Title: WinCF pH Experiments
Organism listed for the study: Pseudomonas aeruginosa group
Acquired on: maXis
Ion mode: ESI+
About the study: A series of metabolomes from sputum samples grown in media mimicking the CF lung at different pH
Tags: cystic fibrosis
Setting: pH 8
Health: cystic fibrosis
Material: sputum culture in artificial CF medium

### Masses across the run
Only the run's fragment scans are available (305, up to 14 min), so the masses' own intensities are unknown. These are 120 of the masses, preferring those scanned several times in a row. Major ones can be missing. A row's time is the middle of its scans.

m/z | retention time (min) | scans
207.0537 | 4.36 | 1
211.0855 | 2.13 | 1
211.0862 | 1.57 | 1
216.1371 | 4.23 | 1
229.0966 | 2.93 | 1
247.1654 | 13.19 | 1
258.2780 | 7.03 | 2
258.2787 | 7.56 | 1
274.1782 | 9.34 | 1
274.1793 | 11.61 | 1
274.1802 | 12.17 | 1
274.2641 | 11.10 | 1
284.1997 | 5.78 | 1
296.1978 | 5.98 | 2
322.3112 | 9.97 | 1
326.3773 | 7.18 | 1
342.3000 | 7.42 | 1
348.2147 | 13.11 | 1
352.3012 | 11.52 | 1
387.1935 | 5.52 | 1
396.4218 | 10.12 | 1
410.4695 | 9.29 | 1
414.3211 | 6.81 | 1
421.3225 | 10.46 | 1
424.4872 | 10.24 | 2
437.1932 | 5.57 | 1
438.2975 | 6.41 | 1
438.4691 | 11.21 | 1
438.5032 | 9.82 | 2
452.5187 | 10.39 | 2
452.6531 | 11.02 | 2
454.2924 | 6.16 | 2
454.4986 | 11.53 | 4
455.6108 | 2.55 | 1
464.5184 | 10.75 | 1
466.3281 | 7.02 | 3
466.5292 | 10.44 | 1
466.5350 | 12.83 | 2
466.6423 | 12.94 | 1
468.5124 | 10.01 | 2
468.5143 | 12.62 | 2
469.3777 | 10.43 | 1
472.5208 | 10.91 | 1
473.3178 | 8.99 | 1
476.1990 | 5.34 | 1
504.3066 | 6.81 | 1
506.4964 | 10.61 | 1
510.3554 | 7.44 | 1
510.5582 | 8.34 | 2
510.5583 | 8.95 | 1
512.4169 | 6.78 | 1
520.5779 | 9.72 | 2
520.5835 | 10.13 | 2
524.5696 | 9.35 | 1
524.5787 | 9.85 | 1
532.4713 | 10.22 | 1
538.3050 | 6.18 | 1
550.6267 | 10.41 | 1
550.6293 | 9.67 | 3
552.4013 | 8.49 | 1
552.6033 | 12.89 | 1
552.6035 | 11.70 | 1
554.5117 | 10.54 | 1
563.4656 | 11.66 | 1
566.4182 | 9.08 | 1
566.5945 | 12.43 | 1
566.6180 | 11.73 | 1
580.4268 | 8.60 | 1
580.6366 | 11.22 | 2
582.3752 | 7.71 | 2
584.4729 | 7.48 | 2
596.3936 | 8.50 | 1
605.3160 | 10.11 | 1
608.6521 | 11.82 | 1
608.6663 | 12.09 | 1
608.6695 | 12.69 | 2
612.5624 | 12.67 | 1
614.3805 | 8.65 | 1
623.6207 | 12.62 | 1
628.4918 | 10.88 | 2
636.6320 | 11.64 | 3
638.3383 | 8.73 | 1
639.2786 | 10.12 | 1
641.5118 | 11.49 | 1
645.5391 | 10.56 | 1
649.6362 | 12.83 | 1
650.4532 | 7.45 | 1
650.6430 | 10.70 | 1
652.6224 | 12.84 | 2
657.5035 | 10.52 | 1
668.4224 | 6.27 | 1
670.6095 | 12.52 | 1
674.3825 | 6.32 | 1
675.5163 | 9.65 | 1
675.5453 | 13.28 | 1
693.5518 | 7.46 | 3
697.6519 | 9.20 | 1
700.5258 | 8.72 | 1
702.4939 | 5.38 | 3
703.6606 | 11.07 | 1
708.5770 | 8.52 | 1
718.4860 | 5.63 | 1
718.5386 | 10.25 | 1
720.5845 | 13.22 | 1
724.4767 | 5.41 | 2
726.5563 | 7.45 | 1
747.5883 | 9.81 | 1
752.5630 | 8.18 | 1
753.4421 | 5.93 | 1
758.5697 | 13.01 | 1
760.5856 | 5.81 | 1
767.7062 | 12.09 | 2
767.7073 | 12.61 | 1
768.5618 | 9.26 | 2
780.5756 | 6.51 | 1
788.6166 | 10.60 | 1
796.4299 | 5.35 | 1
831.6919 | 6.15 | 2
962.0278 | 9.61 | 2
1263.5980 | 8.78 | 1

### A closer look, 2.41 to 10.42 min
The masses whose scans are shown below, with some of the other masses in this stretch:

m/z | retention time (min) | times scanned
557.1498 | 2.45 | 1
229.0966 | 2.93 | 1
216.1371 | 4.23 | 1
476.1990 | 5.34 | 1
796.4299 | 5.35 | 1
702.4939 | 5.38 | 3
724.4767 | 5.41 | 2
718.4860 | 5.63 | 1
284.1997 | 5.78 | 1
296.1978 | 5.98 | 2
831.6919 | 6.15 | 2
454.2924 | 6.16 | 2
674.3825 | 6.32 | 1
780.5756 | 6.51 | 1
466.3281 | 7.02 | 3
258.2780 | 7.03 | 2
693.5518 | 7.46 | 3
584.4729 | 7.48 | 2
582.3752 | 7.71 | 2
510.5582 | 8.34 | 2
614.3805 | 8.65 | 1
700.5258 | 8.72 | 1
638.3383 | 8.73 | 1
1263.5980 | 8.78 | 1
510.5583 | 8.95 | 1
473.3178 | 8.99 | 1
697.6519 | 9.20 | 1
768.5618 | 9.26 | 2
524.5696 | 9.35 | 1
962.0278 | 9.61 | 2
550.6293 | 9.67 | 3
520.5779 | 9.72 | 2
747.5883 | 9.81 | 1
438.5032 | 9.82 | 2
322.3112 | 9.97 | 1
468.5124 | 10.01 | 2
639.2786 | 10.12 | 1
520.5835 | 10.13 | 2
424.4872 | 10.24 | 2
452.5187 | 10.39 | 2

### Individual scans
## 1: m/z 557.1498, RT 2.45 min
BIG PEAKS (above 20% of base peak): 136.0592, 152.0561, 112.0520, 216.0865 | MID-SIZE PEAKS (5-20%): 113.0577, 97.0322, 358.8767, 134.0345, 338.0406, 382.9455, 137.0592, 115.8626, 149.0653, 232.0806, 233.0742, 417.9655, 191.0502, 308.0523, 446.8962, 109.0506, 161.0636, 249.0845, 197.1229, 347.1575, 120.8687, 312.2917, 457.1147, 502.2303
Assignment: Ion formula probably C19H26N8O10P+.
Possible structures for C19H25N8O10P [M+H]+ (probability):
  20% N=c1ccn(C2CC(OP(=O)(O)OCC3OC(n4cnc5c(O)nc(=N)[nH]c54)CC3O)C(CO)O2)c(O)n1
  4% Nc1ccn(C2CC(O)C(COP(=O)(O)OC3CC(n4cnc5c(=O)[nH]c(N)nc54)OC3CO)O2)c(=O)n1
  76% none of these
Peak formulas, by exact mass:
  109.0506: C4H5N4+
  134.0345: C6H4N3O+
  457.1147: C18H18N8O5P+

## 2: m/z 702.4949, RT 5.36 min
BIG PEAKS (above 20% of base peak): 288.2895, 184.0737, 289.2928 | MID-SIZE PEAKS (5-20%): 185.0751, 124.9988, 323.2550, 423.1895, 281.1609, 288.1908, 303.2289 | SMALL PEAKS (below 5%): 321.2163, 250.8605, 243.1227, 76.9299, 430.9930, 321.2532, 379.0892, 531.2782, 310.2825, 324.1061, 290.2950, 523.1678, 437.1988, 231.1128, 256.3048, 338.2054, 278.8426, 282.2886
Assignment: Ion formula probably C41H68NO8+.
Peak formulas, by exact mass:
  243.1227: C12H19O5+
  281.1609: C12H25O7+
  288.2895: C17H38NO2+
  324.1061: C15H18NO7+

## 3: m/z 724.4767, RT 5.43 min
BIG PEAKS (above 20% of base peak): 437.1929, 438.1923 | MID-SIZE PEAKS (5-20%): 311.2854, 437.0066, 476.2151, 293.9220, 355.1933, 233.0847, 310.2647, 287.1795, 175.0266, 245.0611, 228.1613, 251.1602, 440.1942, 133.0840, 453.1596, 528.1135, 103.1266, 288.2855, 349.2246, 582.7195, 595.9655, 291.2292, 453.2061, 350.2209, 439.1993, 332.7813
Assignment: Ion formula probably C41H67NNaO8+. Another ion of the same compound would help confirm this.
Peak formulas, by exact mass:
  251.1602: C13H24NaO3+
  287.1795: C22H23+
  291.2292: C17H32NaO2+
  437.1929: C24H30NaO6+

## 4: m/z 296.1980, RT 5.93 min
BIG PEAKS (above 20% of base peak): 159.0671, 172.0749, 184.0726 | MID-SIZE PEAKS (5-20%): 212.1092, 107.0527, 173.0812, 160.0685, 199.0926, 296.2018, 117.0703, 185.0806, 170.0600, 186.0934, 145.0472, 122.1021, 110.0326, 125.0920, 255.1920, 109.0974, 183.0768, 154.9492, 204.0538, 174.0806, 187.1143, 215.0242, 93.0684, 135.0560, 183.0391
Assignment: Fragments with one fitting formula: 117.0703 C9H9+. No formula scored well. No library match.

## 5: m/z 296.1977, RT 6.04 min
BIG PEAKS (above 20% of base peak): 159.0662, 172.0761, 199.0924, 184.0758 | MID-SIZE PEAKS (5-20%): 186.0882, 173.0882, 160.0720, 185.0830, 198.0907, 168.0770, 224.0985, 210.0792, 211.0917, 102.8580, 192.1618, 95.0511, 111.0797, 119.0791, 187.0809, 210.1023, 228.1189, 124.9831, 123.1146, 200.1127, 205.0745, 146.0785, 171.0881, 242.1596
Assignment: No formula scored well. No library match.

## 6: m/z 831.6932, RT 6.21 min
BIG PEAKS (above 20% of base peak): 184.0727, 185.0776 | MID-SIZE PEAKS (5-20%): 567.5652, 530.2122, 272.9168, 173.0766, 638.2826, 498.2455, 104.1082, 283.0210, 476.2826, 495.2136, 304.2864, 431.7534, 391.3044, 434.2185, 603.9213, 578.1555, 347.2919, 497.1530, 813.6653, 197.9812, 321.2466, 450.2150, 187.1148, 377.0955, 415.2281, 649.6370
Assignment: A weak lead: SM 42:0;O4, C47H97N2O8P, [M+H-H2O]+.

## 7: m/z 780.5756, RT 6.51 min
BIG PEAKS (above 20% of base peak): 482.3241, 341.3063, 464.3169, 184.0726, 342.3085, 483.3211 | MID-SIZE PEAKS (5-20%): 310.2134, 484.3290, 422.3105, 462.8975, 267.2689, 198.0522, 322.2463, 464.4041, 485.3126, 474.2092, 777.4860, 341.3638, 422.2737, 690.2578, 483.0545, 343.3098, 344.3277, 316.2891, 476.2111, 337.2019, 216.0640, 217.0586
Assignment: Ion formula probably C41H83NO10P+.
Peak formulas, by exact mass:
  184.0726: C5H15NO4P+
  198.0522: C5H13NO5P+
  267.2689: C18H35O+
  310.2134: C14H33NO4P+
  337.2019: C19H29O5+
  341.3063: C21H41O3+
  422.3105: C21H44NO7+
  482.3241: C23H49NO7P+

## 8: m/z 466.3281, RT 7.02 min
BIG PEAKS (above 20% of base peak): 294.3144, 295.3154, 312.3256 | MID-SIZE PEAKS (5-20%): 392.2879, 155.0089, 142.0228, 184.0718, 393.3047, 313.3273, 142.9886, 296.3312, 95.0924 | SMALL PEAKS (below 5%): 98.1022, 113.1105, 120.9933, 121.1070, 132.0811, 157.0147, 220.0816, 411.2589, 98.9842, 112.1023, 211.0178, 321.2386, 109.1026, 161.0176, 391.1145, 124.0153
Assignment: A weak lead: LPE O-18:1, C23H48NO6P, [M+H]+. This scan alone may not settle the call.
Peak formulas, by exact mass:
  98.9842: H4O4P+
  132.0811: C9H10N+
  142.9886: C5H4O3P+
  294.3144: C20H40N+ loss of C3H9O6P
  296.3312: C20H42N+ loss of C3H7O6P
  312.3256: C20H42NO+ loss of C3H7O5P

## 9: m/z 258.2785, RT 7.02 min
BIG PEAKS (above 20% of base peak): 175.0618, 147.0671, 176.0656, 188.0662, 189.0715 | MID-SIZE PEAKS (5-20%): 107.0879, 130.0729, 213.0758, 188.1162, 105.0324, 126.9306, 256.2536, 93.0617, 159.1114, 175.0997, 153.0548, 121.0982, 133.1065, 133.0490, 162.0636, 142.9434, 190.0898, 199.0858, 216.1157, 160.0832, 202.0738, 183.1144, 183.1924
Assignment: No formula scored well. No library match.

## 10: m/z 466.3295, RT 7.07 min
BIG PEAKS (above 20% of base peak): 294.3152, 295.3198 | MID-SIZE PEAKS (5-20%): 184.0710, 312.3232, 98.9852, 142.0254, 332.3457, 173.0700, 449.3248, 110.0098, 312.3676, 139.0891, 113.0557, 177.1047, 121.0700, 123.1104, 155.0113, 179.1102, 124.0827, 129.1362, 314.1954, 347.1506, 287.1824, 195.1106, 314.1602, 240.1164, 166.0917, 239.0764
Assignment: A weak lead: LPE O-18:1, C23H48NO6P, [M+H]+. This scan alone may not settle the call.
Peak formulas, by exact mass:
  142.0254: C2H9NO4P+
  294.3152: C20H40N+ loss of C3H9O6P

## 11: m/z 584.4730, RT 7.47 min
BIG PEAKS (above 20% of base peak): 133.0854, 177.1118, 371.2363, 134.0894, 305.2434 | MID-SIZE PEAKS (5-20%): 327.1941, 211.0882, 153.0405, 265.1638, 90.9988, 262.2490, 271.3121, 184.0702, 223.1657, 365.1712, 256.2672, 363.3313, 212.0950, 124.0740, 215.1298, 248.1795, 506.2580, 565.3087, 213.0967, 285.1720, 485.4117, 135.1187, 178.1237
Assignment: Ion formula probably C30H66NO9+. This scan alone may not settle the call.

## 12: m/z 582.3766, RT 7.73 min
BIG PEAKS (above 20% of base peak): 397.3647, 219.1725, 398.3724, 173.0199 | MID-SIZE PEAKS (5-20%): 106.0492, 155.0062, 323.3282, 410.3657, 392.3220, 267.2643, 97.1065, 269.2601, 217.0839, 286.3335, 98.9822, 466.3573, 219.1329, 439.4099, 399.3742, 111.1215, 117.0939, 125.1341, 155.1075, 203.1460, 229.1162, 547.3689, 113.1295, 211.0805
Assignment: Ion formula probably C28H57NO9P+.

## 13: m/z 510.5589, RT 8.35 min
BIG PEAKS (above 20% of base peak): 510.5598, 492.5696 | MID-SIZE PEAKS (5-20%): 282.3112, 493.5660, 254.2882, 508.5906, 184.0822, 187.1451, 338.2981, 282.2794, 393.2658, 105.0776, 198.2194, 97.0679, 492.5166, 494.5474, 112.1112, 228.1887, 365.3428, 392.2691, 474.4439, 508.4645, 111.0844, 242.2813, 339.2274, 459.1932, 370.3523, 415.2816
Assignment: Ion formula probably C34H72NO+. This scan alone may not settle the call. Much of the strong signal is not assigned to this ion.

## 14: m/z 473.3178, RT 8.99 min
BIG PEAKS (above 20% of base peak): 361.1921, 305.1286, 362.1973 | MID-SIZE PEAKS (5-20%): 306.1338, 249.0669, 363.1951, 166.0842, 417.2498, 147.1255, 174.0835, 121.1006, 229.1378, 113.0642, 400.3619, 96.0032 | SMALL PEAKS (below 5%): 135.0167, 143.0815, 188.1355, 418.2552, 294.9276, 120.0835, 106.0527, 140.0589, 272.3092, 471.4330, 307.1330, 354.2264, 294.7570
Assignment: Likely formula C29H45O3P ([M+H]+, ion C29H46O3P+). Class: Benzene and substituted derivatives. This scan alone may not settle the call.
Possible structures for C29H45O3P [M+H]+ (probability):
  22% CC(C)(C)c1ccc(OP(C)(=O)Oc2ccc(C(C)(C)C)cc2C(C)(C)C)c(C(C)(C)C)c1
  12% bis(2,4-ditert-butylphenyl) methyl phosphite, COP(Oc1ccc(C(C)(C)C)cc1C(C)(C)C)Oc1ccc(C(C)(C)C)cc1C(C)(C)C
  10% Cc1cc(C(C)(C)C)c(OP(O)Oc2ccc(C(C)(C)C)cc2C(C)(C)C)c(C(C)(C)C)c1
  56% none of these
Peak formulas, by exact mass:
  121.1006: C9H13+
  249.0669: C13H14O3P+
  305.1286: C17H22O3P+ loss of C12H24
  361.1921: C21H30O3P+ loss of C8H16

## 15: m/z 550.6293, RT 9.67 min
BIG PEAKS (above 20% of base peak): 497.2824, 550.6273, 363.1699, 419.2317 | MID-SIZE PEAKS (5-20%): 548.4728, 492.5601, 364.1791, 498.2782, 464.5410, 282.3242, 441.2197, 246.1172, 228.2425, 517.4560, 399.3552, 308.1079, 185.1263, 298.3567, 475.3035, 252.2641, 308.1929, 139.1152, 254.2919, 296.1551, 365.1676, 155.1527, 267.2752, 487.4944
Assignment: Ion formula probably C38H80N+. This scan alone may not settle the call. Much of the strong signal is not assigned to this ion.

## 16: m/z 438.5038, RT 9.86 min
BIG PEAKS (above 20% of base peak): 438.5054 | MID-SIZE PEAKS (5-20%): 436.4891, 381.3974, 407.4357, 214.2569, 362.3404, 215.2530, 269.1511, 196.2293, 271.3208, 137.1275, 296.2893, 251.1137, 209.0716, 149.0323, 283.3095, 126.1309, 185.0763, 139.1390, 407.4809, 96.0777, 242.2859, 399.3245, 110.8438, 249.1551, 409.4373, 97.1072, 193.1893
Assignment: Ion formula probably C30H64N+.

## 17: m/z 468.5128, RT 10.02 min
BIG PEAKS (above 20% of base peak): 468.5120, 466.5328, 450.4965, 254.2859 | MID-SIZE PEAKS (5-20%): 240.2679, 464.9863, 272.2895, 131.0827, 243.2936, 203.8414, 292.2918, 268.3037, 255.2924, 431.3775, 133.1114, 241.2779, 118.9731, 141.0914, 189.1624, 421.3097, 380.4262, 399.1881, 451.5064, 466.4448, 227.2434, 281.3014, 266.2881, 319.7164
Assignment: Ion formula probably C31H66NO+. This scan alone may not settle the call.

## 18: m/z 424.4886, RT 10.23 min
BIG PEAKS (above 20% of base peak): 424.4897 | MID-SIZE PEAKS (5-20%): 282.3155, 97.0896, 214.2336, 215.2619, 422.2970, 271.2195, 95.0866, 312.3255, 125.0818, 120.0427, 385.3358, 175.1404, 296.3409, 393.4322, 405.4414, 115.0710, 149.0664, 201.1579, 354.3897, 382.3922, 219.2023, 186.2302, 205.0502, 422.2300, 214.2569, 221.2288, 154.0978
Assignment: Ion formula probably C29H62N+.

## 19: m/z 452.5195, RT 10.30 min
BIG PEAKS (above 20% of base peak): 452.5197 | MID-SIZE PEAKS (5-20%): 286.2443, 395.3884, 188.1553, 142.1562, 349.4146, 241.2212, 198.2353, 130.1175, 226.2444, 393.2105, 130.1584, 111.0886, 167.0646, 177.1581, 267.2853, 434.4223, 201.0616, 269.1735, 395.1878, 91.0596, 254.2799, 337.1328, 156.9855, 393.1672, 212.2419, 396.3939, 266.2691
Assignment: Ion formula probably C31H66N+. This scan alone may not settle the call. Much of the strong signal is not assigned to this ion.

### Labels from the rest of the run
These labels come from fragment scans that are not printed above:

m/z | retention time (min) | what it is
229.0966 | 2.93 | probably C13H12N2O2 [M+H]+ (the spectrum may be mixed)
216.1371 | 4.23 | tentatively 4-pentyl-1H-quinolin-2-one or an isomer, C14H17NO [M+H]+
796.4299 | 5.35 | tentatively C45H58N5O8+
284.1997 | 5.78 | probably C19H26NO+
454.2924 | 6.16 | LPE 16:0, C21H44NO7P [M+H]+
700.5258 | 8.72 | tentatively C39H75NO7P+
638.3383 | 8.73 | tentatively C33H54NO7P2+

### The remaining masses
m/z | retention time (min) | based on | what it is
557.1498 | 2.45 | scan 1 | tentatively C19H26N8O10P+
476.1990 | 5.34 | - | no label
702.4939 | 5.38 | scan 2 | tentatively C41H68NO8+
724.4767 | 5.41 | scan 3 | tentatively C41H67NNaO8+
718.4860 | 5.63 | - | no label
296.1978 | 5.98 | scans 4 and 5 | no label
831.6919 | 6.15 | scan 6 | tentatively SM 42:0;O4, C47H97N2O8P [M+H-H2O]+
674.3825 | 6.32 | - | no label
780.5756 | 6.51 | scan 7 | tentatively C41H83NO10P+
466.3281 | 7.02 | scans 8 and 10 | tentatively LPE O-18:1, C23H48NO6P [M+H]+
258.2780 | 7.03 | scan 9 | no label
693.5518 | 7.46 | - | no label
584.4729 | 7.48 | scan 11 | tentatively C30H66NO9+
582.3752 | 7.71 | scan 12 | tentatively C28H57NO9P+
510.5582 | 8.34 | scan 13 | tentatively C34H72NO+ (the spectrum may be mixed)
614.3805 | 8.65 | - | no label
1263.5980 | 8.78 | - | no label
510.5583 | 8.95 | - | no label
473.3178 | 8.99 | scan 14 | probably C29H45O3P [M+H]+
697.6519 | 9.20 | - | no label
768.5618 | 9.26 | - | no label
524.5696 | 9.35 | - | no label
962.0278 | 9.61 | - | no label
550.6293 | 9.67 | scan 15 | tentatively C38H80N+ (the spectrum may be mixed)
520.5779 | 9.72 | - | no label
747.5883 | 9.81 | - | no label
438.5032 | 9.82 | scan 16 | tentatively C30H64N+
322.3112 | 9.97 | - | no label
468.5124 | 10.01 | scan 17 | tentatively C31H66NO+
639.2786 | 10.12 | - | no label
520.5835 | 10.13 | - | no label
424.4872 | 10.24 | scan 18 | tentatively C29H62N+
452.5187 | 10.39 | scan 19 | tentatively C31H66N+ (the spectrum may be mixed)